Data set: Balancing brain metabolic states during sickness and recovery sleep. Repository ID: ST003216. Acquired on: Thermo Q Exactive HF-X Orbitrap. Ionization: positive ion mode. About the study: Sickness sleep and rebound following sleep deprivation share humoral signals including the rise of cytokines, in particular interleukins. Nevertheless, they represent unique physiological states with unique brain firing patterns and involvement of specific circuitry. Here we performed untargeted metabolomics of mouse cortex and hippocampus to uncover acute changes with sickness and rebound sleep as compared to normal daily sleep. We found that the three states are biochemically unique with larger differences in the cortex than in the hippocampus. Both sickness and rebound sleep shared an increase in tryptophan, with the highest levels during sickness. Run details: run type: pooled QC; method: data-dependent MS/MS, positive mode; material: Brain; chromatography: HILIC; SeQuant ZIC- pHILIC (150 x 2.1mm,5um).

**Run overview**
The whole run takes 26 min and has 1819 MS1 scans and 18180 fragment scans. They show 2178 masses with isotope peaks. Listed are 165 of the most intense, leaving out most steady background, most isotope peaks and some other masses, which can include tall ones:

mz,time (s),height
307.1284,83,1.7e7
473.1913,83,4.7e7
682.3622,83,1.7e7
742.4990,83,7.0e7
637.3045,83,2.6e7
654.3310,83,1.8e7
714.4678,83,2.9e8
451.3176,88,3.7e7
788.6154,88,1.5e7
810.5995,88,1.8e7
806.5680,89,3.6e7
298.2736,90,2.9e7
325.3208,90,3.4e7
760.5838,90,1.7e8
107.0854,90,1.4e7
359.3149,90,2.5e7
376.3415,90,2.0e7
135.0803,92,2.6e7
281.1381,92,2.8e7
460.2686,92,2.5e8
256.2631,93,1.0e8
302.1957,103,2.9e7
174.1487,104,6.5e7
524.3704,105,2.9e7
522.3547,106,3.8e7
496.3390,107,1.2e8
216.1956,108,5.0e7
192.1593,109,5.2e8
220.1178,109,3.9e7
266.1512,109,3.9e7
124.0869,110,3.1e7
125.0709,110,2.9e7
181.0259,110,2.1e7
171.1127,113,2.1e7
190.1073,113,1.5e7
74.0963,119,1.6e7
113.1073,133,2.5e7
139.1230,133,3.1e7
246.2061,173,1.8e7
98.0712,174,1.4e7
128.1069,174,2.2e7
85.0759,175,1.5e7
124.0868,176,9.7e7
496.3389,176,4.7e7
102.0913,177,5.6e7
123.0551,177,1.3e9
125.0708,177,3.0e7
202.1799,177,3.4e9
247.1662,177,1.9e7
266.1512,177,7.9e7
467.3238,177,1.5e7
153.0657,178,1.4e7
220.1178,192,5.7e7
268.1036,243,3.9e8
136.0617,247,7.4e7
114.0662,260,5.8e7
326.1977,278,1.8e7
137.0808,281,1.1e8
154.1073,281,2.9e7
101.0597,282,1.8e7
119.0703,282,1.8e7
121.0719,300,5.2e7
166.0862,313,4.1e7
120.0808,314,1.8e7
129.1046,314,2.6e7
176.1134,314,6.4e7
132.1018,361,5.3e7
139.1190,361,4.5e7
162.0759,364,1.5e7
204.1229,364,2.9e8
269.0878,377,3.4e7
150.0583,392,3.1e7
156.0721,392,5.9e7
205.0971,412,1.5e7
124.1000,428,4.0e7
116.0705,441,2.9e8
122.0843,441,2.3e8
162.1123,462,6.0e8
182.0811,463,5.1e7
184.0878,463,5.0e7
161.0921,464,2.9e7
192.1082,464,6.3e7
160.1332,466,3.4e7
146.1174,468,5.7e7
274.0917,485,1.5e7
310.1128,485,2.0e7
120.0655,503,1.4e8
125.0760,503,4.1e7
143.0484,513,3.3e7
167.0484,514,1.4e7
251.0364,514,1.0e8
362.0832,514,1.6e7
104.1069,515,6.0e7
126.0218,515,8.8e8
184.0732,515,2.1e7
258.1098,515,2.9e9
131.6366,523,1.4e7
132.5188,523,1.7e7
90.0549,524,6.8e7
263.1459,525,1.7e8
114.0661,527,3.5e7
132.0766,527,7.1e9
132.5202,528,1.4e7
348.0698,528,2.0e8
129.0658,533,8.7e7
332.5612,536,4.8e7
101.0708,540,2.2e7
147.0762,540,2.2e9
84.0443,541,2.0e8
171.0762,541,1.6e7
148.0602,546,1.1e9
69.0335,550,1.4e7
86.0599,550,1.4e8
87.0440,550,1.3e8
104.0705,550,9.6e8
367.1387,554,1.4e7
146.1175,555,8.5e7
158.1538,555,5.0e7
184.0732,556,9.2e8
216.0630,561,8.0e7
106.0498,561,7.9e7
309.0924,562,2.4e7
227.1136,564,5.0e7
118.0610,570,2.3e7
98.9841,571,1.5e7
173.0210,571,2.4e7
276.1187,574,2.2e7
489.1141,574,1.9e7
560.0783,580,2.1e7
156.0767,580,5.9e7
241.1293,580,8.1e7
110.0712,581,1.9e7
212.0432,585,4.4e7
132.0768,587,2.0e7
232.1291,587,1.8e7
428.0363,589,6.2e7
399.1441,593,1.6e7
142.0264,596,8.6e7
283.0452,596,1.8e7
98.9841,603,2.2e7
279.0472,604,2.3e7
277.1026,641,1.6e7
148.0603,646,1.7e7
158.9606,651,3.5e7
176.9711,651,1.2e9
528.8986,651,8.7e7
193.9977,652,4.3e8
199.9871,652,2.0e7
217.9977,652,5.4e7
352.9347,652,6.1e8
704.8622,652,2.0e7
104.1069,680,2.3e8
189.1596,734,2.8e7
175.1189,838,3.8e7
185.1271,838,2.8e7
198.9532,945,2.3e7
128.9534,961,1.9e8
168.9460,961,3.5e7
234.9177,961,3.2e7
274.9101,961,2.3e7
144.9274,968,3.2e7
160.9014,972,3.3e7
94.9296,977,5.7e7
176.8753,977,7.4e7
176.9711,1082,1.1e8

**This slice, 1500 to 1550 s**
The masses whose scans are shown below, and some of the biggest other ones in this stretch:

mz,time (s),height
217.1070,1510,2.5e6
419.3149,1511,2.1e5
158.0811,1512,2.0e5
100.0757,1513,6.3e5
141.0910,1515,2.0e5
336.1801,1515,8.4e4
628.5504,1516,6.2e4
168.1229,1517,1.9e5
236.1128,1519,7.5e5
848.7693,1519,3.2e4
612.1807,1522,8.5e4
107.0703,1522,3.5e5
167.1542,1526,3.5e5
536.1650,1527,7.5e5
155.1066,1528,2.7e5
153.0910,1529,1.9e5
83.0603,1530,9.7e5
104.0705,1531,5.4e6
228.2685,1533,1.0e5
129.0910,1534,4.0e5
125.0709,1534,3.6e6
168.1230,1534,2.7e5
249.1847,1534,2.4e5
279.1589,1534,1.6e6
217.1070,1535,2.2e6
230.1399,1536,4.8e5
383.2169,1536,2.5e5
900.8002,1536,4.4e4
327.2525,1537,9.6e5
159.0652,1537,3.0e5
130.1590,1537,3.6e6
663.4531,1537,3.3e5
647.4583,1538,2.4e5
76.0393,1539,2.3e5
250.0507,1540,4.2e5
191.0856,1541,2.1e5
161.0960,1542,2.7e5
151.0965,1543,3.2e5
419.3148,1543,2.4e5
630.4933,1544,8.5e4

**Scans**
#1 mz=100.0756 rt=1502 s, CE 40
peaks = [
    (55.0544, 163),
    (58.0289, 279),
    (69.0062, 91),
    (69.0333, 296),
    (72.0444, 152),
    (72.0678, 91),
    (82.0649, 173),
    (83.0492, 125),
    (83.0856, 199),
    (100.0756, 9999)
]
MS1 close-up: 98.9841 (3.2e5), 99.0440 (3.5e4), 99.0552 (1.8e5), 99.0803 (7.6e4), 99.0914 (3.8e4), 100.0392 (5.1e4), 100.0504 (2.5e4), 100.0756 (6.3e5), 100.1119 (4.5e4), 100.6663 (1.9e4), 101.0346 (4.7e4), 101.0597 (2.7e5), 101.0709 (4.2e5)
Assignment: Precursor loses H2O to 82.0649, CH5N to 69.0333, C3H6 to 58.0289, CH3NO to 55.0544. C5H10NO+; most likely C5H9NO as [M+H]+. No structure assigned. Estimated probability 0.84.
Structure candidates for C5H9NO [M+H]+, most likely first: Butyl isocyanate, CCCCN=C=O 0.08 | 4-ethylazetidin-2-one, CCC1CC(=O)N1 0.07 | none of these 0.85

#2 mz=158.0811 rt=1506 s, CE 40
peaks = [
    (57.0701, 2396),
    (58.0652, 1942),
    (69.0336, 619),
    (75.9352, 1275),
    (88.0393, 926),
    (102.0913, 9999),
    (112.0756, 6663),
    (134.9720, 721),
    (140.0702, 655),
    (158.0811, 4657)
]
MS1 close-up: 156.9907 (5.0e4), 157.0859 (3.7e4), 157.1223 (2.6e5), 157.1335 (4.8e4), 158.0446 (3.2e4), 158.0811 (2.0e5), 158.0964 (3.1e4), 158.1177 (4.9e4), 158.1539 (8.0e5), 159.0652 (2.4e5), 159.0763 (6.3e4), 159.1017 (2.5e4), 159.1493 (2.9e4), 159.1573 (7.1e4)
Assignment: Precursor loses CH2O2 to 112.0756. C7H12NO3+; most likely C7H11NO3 as [M+H]+. No structure assigned. Estimated probability 0.78. The spectrum may be mixed.

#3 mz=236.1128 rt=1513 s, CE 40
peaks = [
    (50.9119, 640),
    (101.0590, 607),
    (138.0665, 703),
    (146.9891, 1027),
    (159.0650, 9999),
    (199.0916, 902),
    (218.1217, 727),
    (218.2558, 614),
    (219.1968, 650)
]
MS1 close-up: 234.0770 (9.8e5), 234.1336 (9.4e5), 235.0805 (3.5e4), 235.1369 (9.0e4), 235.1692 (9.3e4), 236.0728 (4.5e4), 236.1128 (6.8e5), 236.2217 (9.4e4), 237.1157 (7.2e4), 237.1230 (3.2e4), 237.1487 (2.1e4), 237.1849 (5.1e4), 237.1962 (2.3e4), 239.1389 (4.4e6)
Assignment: Tentatively triacetin, CC(=O)OCC(COC(C)=O)OC(C)=O (C9H14O6, [M+NH4]+). Estimated probability 0.61.
Structure candidates for C9H14O6 [M+NH4]+, most likely first: triacetin, CC(=O)OCC(COC(C)=O)OC(C)=O 0.61 | none of these 0.39

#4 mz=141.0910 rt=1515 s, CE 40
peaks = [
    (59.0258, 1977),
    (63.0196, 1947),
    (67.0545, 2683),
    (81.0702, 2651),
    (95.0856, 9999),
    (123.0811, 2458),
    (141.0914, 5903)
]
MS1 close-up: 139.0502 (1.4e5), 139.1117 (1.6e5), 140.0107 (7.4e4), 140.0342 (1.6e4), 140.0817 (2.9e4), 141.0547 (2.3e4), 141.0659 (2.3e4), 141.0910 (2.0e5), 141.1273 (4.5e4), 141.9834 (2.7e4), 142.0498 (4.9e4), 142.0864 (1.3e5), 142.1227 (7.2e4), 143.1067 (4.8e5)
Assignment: Precursor loses H2O to 123.0811, CH2O2 to 95.0856, C2H4O2 to 81.0702. C8H13O2+; most likely C8H12O2 as [M+H]+. No structure assigned. Estimated probability 0.87.

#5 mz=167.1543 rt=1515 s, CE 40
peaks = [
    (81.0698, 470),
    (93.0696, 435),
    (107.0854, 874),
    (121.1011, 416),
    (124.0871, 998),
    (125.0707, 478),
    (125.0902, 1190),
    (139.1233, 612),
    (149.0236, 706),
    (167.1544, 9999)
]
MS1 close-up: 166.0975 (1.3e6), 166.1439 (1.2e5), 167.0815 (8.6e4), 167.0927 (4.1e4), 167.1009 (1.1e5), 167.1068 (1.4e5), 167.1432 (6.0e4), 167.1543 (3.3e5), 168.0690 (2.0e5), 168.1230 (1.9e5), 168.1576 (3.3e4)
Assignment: Precursor loses C2H4 to 139.1233. Tentative composition C10H19N2+. The spectrum may be mixed.

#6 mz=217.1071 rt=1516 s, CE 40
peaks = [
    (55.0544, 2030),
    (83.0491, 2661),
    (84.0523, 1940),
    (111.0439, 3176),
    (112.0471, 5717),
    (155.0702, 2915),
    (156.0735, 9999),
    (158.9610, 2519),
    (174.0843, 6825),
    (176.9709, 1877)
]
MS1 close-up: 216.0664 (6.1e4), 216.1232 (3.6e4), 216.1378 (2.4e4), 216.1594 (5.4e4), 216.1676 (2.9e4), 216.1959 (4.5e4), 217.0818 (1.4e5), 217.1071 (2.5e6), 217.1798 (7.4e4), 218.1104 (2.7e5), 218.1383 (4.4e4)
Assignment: Precursor loses C6H10O5 to 55.0544. The ion is C10H17O5+. Another ion of the same compound would help confirm this. Much of the strong signal is not assigned to this ion.

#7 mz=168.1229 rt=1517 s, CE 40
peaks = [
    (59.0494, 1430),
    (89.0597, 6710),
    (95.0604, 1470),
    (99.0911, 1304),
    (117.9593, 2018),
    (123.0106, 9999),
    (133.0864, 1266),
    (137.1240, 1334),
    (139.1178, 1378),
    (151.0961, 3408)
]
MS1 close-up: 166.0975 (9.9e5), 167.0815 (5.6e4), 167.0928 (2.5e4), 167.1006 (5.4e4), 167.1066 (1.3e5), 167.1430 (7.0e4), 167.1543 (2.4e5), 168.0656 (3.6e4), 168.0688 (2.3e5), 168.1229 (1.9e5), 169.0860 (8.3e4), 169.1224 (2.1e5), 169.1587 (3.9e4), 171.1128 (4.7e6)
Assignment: Precursor loses NH3 to 151.0961. The ion is C6H18NO4+. The spectrum may be mixed.

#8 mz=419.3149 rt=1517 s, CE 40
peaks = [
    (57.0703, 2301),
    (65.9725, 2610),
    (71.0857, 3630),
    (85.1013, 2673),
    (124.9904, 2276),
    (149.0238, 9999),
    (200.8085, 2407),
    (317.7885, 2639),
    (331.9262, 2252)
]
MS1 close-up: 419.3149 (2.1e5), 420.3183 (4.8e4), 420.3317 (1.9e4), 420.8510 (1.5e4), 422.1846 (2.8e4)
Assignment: C26H43O4+; most likely C26H42O4 as [M+H]+. No structure assigned. Estimated probability 0.93. Likely class: Benzene and substituted derivatives.

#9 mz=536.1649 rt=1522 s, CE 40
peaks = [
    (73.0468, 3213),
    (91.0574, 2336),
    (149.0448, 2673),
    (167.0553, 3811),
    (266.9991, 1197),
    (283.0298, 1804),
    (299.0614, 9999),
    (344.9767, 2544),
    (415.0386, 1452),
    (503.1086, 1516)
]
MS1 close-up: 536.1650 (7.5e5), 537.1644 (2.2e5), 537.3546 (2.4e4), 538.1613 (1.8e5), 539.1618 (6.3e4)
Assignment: Likely siloxane background ion. Estimated probability 0.95.

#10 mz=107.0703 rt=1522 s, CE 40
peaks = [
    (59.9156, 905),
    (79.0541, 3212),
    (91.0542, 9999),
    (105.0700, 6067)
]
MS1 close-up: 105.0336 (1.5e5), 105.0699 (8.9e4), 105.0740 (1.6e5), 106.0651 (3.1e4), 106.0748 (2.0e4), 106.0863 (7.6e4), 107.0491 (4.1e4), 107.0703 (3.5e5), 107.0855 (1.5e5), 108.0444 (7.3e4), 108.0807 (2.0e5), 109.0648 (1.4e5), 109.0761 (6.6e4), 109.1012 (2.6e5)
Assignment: Tentative composition C4H11O3+. Much of the strong signal is not assigned to this ion.

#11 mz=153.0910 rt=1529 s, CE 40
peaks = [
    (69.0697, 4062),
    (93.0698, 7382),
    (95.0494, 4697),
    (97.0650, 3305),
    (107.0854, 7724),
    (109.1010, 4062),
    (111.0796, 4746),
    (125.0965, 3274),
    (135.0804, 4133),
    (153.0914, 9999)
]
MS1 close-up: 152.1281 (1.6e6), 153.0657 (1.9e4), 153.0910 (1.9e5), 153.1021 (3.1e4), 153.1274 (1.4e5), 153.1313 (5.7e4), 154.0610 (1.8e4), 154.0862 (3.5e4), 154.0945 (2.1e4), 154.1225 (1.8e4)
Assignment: The ion is C9H13O2+. Estimated probability 0.99.

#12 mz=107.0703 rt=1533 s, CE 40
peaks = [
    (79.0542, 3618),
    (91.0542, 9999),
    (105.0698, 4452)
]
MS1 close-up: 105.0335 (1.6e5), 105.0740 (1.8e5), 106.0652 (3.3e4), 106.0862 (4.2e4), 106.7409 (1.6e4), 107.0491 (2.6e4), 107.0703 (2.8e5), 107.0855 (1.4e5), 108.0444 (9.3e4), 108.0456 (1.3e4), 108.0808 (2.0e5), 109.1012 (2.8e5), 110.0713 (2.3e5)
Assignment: C4H11O3+; most likely C4H10O3 as [M+H]+. No structure assigned. Much of the strong signal is not assigned to this ion.

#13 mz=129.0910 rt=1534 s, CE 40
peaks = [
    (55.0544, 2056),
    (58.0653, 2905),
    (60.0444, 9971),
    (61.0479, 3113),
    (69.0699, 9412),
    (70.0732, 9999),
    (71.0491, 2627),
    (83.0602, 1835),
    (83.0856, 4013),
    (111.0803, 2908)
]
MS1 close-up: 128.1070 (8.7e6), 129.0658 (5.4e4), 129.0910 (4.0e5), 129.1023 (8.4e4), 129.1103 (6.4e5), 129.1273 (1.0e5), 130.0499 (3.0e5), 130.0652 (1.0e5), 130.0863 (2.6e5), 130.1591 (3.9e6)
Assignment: Precursor loses CH2O2 to 83.0856, C2H4O2 to 69.0699. By mass alone: 111.0803 C7H11O+, 83.0856 C6H11+, 69.0699 C5H9+, 60.0444 C2H6NO+, 58.0653 C3H8N+. The spectrum may be mixed.

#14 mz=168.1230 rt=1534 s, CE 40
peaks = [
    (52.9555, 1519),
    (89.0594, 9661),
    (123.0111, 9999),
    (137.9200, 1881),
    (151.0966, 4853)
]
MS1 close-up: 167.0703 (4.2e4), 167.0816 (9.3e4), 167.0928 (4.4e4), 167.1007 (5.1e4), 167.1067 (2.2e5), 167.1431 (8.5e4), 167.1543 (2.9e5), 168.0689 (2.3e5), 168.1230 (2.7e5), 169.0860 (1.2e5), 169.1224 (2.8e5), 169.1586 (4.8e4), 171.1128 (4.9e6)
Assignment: Precursor loses NH3 to 151.0966. Tentative composition C6H18NO4+. Estimated probability 0.61. The spectrum may be mixed.
Structure candidates for C6H14O4 [M+NH4]+, most likely first: Triethylene glycol, OCCOCCOCCO 0.41 | none of these 0.59

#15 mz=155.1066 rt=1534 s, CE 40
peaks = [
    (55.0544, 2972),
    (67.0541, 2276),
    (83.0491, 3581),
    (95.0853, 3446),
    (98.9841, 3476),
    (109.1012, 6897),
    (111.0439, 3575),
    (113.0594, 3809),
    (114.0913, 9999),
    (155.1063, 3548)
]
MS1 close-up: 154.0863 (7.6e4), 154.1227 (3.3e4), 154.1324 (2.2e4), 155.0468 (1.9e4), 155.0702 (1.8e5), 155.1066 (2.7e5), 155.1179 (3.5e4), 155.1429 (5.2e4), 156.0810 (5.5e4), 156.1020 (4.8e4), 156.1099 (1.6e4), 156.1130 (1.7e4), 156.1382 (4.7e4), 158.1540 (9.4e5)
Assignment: Precursor loses C3H6 to 113.0594, CH2O2 to 109.1012, C2H4O2 to 95.0853. C9H15O2+; most likely C9H14O2 as [M+H]+. No structure assigned. Estimated probability 0.88. The spectrum may be mixed.

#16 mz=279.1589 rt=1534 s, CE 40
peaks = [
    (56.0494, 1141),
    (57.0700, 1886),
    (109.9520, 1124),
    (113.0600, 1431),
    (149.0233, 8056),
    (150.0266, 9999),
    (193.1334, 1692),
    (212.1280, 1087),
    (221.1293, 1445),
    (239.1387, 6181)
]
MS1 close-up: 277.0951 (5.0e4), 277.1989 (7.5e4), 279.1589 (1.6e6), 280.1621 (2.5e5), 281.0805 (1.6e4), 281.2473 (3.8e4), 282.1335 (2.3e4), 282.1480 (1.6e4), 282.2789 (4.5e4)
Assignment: The ion is C16H23O4+. Much of the strong signal is not assigned to this ion.

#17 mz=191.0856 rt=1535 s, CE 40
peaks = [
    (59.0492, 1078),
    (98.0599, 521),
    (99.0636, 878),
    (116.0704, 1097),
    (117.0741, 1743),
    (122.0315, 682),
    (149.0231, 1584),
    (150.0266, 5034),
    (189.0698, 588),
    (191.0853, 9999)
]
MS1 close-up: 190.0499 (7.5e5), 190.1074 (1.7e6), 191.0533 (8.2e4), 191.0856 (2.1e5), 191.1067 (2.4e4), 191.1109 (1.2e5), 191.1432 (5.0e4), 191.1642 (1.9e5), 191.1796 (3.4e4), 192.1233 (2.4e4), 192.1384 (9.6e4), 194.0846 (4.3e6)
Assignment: By mass alone: 116.0704 C5H10NO2+, 98.0599 C5H8NO+, 59.0492 C3H7O+. The spectrum may be mixed.

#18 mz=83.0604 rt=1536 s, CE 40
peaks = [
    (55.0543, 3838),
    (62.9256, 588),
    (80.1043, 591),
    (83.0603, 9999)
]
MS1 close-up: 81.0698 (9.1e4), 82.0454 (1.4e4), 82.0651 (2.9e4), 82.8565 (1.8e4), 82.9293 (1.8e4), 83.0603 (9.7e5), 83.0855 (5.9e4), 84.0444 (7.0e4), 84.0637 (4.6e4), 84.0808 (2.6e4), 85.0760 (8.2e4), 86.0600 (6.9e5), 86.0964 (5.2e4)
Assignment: The ion is C4H7N2+.

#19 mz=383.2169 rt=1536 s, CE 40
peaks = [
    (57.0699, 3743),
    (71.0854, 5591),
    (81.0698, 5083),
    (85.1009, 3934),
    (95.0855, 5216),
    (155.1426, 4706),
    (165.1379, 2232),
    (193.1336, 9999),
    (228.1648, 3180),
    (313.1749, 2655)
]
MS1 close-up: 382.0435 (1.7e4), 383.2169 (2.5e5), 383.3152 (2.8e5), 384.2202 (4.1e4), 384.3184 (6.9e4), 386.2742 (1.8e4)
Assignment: By mass alone: 155.1426 C10H19O+, 95.0855 C7H11+, 85.1009 C6H13+, 81.0698 C6H9+, 71.0854 C5H11+. Tentative formulas, best first: C19H31N2O6+, score 0.90. Top candidate: [M+H]+ of C19H30N2O6. The spectrum may be mixed.

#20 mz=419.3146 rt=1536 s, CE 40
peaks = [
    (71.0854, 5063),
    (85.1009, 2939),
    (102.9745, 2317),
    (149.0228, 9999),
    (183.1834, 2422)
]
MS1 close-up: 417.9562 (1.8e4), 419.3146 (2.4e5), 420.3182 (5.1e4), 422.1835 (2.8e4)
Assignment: C26H43O4+; most likely C26H42O4 as [M+H]+. No structure assigned. Estimated probability 0.73. Likely class: Benzene and substituted derivatives.

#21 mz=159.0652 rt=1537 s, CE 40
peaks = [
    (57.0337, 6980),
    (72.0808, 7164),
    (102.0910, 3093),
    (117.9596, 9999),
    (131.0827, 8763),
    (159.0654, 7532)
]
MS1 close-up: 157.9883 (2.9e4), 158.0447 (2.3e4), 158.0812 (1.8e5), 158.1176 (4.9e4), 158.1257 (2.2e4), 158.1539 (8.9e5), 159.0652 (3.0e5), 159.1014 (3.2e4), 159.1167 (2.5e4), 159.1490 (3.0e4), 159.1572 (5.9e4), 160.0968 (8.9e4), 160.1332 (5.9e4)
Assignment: Tentative composition C7H11O4+. May be an in-source fragment.

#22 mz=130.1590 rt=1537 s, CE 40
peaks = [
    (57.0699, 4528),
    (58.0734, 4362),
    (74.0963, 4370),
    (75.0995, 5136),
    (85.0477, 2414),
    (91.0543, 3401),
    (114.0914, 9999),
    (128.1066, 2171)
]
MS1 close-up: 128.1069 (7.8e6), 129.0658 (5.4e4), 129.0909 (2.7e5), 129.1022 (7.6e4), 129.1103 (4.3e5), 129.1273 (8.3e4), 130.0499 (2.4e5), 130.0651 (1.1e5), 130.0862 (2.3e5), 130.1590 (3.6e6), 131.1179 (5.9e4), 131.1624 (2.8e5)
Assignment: Precursor loses C4H8 to 74.0963. The ion is C8H20N+. Much of the strong signal is not assigned to this ion.

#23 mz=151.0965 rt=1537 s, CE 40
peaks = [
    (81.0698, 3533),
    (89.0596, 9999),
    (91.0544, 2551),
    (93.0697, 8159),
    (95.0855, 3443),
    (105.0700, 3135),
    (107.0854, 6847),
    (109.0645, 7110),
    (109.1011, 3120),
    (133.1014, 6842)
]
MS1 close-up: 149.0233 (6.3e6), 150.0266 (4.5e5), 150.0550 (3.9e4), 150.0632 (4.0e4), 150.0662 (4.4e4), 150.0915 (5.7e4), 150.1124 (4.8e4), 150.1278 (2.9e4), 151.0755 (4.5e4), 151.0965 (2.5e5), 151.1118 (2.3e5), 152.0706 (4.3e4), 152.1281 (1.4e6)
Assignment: C6H15O4+; most likely C6H14O4 as [M+H]+. No structure assigned. Much of the strong signal is not assigned to this ion. The spectrum may be mixed.

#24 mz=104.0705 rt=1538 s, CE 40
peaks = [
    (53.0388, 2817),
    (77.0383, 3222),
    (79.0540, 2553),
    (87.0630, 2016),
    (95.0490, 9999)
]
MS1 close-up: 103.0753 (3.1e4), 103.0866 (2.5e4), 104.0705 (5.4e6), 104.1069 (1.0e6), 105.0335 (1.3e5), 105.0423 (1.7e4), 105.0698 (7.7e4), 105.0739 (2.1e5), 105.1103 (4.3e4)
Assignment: Tentative composition C4H10NO2+. Another ion of the same compound would help confirm this. Much of the strong signal is not assigned to this ion.

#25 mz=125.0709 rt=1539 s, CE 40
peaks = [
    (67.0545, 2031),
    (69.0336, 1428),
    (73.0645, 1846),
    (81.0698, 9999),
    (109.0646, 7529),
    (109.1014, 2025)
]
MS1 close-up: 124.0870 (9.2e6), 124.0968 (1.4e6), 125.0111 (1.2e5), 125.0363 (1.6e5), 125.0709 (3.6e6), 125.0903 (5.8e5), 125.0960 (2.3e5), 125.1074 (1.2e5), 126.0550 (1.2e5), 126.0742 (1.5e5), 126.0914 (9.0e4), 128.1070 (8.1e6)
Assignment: C6H9N2O+; most likely C6H8N2O as [M+H]+. No structure assigned.

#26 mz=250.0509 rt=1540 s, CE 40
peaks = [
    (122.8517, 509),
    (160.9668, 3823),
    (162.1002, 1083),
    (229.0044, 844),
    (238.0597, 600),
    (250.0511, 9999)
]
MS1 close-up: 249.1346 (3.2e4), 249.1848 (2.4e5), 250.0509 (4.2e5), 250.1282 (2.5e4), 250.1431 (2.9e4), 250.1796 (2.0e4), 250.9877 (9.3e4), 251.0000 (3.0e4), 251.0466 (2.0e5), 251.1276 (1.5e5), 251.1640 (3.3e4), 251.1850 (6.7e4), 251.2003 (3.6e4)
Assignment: Tentatively C[N+](C)(CCO)CCCS(=O)(=O)[O-] (C7H17NO4S, [M+K]+). Another ion of the same compound would help confirm this. Estimated probability 0.50.

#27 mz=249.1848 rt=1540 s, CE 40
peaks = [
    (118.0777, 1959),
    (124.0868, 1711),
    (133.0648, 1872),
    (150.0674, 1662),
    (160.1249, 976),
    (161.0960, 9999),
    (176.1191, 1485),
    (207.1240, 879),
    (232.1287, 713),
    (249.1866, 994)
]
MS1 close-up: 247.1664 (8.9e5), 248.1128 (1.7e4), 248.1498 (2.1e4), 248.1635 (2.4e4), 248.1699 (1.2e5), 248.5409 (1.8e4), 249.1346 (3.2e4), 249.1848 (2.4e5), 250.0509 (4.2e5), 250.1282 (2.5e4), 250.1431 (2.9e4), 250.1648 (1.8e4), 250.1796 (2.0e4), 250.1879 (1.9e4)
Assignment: C16H25O2+; most likely C16H24O2 as [M+H]+. No structure assigned. Estimated probability 0.85.

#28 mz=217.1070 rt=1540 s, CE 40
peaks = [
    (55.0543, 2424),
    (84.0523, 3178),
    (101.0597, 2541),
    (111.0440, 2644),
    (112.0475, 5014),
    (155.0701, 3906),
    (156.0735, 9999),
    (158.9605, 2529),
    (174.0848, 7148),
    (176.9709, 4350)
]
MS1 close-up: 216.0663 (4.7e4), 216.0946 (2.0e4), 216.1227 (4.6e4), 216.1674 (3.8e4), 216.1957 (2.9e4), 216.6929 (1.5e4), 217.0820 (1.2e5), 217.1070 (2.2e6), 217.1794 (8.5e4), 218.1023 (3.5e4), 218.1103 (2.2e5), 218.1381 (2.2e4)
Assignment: Precursor loses C6H10O5 to 55.0543. The ion is C10H17O5+. Another ion of the same compound would help confirm this. Much of the strong signal is not assigned to this ion.

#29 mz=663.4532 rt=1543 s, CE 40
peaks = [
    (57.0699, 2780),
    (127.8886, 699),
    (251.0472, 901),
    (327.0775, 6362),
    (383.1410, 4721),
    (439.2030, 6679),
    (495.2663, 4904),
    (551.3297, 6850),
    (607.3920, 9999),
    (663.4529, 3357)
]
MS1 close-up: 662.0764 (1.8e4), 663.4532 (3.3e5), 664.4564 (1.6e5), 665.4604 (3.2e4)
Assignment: Formula C42H63O4P, ion [M+H]+. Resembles Tris(2,4-di-tert-butylphenyl)phosphate (CC(C)(C)c1ccc(OP(=O)(Oc2ccc(C(C)(C)C)cc2C(C)(C)C)Oc2ccc(C(C)(C)C)cc2C(C)(C)C)c(C(C)(C)C)c1) but not peak for peak; possibly an isomer.

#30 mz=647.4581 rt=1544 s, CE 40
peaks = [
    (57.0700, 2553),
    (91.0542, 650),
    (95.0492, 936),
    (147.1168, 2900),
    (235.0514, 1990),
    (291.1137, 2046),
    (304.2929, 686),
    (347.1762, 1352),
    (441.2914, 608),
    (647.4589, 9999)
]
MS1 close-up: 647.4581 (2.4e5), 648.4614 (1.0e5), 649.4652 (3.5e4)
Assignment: C42H64O3P+; most likely C42H63O3P as [M+H]+. No structure assigned. Estimated probability 0.93. Likely class: Benzene and substituted derivatives.

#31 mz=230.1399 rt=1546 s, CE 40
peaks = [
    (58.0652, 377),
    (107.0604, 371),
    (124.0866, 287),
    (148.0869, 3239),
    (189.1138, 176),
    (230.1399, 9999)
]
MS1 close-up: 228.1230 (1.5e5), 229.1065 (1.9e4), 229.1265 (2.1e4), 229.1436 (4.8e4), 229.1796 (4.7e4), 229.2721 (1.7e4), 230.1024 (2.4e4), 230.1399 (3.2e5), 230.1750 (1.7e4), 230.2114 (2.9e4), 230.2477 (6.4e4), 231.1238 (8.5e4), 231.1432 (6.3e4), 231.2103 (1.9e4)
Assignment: The ion is C12H16N5+. Estimated probability 0.98.

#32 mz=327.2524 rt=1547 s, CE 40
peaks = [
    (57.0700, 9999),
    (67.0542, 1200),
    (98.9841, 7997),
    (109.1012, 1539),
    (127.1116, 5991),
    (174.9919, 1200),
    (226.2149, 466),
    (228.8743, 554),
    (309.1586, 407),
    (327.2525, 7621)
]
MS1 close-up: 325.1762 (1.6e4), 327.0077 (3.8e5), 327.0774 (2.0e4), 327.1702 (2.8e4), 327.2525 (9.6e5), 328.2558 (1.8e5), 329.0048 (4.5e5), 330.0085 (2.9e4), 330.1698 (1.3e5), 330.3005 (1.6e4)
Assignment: The ion is C19H35O4+. May be an in-source fragment. Estimated probability 0.98.

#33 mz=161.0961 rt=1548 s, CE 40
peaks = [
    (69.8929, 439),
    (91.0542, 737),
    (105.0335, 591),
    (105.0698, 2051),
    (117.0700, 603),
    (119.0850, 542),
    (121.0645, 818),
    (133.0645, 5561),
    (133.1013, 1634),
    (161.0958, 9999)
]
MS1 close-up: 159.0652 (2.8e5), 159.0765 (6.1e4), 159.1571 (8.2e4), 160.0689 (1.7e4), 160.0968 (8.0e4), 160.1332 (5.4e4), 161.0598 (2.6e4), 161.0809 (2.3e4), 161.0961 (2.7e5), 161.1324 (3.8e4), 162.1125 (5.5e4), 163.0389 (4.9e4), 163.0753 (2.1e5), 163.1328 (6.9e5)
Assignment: The ion is C11H13O+. Estimated probability 1.00.

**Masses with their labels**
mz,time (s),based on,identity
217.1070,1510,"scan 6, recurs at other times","probably C10H17O5+ (the spectrum may be mixed) (perhaps background, or a peak's tail)"
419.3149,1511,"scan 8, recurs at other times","probably C26H42O4 [M+H]+ (perhaps background, or a peak's tail)"
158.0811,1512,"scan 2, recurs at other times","probably C7H11NO3 [M+H]+ (the spectrum may be mixed) (perhaps background, or a peak's tail)"
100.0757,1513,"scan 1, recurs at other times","probably C5H9NO [M+H]+ (perhaps background, or a peak's tail)"
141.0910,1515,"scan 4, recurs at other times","probably C8H12O2 [M+H]+ (perhaps background, or a peak's tail)"
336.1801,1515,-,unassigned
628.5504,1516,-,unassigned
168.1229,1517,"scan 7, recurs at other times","probably C6H18NO4+ (the spectrum may be mixed) (perhaps background, or a peak's tail)"
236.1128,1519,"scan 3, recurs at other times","tentatively triacetin, C9H14O6 [M+NH4]+ (perhaps background, or a peak's tail)"
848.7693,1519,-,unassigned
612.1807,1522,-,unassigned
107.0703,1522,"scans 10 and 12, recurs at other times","probably C4H10O3 [M+H]+ (the spectrum may be mixed) (perhaps background, or a peak's tail)"
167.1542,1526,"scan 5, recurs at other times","tentatively C10H19N2+ (the spectrum may be mixed) (perhaps background, or a peak's tail)"
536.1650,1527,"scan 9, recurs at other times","probably a siloxane background ion (perhaps background, or a peak's tail)"
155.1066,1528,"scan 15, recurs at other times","probably C9H14O2 [M+H]+ (the spectrum may be mixed) (perhaps background, or a peak's tail)"
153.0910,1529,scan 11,C9H13O2+
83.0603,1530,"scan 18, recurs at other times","probably C4H7N2+ (perhaps background, or a peak's tail)"
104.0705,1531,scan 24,tentatively C4H10NO2+ (the spectrum may be mixed)
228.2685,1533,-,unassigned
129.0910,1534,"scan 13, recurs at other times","unassigned (perhaps background, or a peak's tail)"
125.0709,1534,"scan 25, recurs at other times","probably C6H8N2O [M+H]+ (perhaps background, or a peak's tail)"
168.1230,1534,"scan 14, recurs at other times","tentatively C6H18NO4+ (the spectrum may be mixed) (perhaps background, or a peak's tail)"
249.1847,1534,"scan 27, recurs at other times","probably C16H24O2 [M+H]+ (perhaps background, or a peak's tail)"
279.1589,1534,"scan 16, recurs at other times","probably C16H23O4+ (the spectrum may be mixed) (perhaps background, or a peak's tail)"
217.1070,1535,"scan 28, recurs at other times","probably C10H17O5+ (the spectrum may be mixed) (perhaps background, or a peak's tail)"
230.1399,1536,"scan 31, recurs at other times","C12H16N5+ (perhaps background, or a peak's tail)"
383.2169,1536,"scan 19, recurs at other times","unassigned (perhaps background, or a peak's tail)"
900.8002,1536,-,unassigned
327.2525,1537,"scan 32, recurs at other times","probably C19H35O4+ (perhaps background, or a peak's tail)"
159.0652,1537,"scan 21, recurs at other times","tentatively C7H11O4+ (perhaps background, or a peak's tail)"
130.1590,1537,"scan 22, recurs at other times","probably C8H20N+ (the spectrum may be mixed) (perhaps background, or a peak's tail)"
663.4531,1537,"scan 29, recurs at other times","tentatively Tris(2,4-di-tert-butylphenyl)phosphate or an isomer, C42H63O4P [M+H]+, usually a lab contaminant (perhaps background, or a peak's tail)"
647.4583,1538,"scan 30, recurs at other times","probably C42H63O3P [M+H]+ (perhaps background, or a peak's tail)"
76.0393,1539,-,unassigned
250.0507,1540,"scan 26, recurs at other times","tentatively C[N+](C)(CCO)CCCS(=O)(=O)[O-], C7H17NO4S [M+K]+, usually a lab contaminant (perhaps background, or a peak's tail)"
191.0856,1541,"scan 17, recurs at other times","unassigned (perhaps background, or a peak's tail)"
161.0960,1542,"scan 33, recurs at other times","C11H13O+ (perhaps background, or a peak's tail)"
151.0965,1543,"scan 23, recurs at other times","probably C6H14O4 [M+H]+ (the spectrum may be mixed) (perhaps background, or a peak's tail)"
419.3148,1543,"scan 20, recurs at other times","probably C26H42O4 [M+H]+ (perhaps background, or a peak's tail)"
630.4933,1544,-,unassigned